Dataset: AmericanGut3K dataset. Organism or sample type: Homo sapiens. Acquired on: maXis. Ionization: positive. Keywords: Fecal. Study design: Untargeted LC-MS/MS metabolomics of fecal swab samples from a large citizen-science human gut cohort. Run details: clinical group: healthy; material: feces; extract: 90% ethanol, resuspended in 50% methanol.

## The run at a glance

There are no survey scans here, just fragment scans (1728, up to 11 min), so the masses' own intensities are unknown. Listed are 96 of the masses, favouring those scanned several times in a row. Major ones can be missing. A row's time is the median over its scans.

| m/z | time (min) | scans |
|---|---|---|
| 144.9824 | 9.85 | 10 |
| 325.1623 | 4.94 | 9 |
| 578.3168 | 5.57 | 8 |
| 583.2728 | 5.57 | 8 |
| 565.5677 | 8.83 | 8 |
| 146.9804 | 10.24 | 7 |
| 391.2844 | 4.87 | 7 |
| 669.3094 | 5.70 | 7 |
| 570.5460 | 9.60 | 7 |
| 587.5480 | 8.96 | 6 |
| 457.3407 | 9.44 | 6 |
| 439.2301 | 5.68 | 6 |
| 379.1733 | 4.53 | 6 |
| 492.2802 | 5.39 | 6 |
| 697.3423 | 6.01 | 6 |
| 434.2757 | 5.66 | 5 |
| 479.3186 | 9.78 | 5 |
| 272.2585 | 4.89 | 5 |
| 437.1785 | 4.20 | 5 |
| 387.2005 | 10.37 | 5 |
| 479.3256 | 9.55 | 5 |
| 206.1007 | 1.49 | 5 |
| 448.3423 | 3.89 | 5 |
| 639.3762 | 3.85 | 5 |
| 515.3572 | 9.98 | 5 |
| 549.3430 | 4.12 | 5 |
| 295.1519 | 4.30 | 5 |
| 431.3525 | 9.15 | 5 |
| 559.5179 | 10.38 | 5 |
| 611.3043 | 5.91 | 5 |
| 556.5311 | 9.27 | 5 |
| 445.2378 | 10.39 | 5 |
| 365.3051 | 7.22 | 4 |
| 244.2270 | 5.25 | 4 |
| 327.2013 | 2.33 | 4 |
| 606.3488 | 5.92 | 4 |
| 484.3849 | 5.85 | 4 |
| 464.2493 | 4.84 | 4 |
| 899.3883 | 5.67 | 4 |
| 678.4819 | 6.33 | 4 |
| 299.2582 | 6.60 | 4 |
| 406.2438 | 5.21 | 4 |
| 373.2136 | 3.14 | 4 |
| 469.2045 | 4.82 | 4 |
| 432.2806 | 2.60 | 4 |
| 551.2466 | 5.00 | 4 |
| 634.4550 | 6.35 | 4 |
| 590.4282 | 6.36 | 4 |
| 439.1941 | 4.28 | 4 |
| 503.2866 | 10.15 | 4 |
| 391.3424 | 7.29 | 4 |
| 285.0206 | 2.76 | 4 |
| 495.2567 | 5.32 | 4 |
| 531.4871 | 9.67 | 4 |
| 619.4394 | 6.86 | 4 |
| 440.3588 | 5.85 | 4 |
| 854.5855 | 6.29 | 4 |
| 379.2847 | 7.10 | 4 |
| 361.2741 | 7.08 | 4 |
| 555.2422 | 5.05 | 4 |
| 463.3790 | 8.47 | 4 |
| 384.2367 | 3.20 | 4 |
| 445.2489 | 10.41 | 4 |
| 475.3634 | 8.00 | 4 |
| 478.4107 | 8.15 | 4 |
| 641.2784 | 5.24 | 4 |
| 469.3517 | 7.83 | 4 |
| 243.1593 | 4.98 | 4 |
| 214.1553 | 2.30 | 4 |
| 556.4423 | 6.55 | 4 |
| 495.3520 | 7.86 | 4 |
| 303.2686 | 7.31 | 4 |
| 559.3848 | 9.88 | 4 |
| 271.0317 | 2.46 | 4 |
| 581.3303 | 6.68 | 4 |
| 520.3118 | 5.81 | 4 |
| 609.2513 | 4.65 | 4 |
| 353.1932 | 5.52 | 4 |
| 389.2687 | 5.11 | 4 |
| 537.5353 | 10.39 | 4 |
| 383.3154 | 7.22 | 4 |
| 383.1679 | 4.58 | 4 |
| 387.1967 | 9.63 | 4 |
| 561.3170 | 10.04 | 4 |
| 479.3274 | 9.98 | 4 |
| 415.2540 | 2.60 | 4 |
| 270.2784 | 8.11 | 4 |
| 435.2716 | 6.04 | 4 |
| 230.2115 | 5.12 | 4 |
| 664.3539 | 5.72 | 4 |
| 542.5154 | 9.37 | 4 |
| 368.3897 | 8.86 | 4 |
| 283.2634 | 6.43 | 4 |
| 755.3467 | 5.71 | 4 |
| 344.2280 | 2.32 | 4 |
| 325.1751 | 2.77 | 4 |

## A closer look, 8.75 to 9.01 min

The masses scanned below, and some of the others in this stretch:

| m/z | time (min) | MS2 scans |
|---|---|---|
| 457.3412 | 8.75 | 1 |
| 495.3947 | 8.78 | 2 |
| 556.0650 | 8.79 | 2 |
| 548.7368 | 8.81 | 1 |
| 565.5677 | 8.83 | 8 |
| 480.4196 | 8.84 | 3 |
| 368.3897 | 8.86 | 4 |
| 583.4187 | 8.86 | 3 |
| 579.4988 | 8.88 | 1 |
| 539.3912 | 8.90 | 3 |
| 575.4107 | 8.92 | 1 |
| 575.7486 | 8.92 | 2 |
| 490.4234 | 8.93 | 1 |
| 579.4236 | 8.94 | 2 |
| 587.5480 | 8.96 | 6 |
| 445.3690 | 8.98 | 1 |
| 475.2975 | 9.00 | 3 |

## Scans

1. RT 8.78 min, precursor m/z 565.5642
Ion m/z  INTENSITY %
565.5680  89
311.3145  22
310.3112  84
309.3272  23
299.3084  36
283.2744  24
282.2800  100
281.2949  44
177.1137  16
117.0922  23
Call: Tentatively N-[2-(hexadecanoylamino)ethyl]octadecanamide, CCCCCCCCCCCCCCCCCC(=O)NCCNC(=O)CCCCCCCCCCCCCCC or a related isomer (C36H72N2O2, [M+H]+). This scan alone may not settle the call.
Fragment ions:
  281.2949 C18H37N2+
  282.2800 C18H36NO+
  283.2744 C17H35N2O+
  309.3272 C20H41N2+
  310.3112 C20H40NO+
  565.5680 precursor

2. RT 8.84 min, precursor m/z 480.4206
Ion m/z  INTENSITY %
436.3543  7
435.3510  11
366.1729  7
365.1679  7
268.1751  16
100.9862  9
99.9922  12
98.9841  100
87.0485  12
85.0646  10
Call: Tentative composition C26H59NO4P+. This scan alone may not settle the call.
Fragment ions:
  85.0646 C5H9O+
  98.9841 H4O4P+
  436.3543 C23H51NO4P+ loss of C3H8
Ranked candidates for C26H55O4P [M+NH4]+:
  didodecyl ethyl phosphate, CCCCCCCCCCCCOP(=O)(OCC)OCCCCCCCCCCCC: 16%
  something else: 84%

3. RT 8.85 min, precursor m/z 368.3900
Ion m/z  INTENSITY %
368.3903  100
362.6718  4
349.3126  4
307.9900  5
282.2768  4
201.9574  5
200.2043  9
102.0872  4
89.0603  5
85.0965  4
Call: Ion formula C24H50NO+; adduct and structure open. This scan alone may not settle the call.

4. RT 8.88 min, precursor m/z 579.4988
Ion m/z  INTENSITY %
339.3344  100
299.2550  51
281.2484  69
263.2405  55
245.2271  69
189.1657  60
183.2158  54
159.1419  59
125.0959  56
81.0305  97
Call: Ion formula C36H67O5+; adduct and structure open. Much of the strong signal is not assigned to this ion.

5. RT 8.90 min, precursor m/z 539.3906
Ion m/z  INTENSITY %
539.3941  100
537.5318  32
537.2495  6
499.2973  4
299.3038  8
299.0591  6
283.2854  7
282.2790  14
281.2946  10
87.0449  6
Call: No confident match or formula.

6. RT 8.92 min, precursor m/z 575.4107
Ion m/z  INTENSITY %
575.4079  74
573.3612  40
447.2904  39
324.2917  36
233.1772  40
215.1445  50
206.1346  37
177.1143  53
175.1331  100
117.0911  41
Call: Fragments with one fitting formula: 117.0911 C6H13O2+.

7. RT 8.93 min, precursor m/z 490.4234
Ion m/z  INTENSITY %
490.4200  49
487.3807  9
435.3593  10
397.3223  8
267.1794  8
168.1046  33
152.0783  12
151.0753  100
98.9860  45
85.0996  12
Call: Ion formula C31H56NO3+; adduct and structure open.

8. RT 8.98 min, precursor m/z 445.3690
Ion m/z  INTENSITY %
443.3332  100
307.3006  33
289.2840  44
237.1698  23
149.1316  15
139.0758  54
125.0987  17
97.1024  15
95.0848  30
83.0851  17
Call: Ion formula C29H49O3+; adduct and structure open. This scan alone may not settle the call.

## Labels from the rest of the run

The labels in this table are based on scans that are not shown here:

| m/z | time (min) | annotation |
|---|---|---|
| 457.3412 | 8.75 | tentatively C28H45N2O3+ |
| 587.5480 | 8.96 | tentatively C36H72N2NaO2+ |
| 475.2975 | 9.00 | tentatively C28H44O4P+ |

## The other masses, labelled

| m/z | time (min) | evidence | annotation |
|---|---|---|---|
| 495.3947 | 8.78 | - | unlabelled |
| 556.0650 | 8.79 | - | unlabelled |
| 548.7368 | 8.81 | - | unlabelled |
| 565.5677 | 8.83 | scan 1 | tentatively N-[2-(hexadecanoylamino)ethyl]octadecanamide or an isomer, C36H72N2O2 [M+H]+, usually a lab contaminant |
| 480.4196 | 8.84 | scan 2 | tentatively C26H59NO4P+ |
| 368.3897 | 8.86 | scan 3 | probably C24H50NO+ |
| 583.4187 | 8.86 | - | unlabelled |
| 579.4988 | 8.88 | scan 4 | probably C36H67O5+ (the spectrum may be mixed) |
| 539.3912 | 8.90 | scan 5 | unlabelled |
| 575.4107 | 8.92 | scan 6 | unlabelled |
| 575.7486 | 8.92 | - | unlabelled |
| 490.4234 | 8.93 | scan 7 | probably C31H56NO3+ |
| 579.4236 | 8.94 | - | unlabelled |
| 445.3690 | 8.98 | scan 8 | probably C29H49O3+ |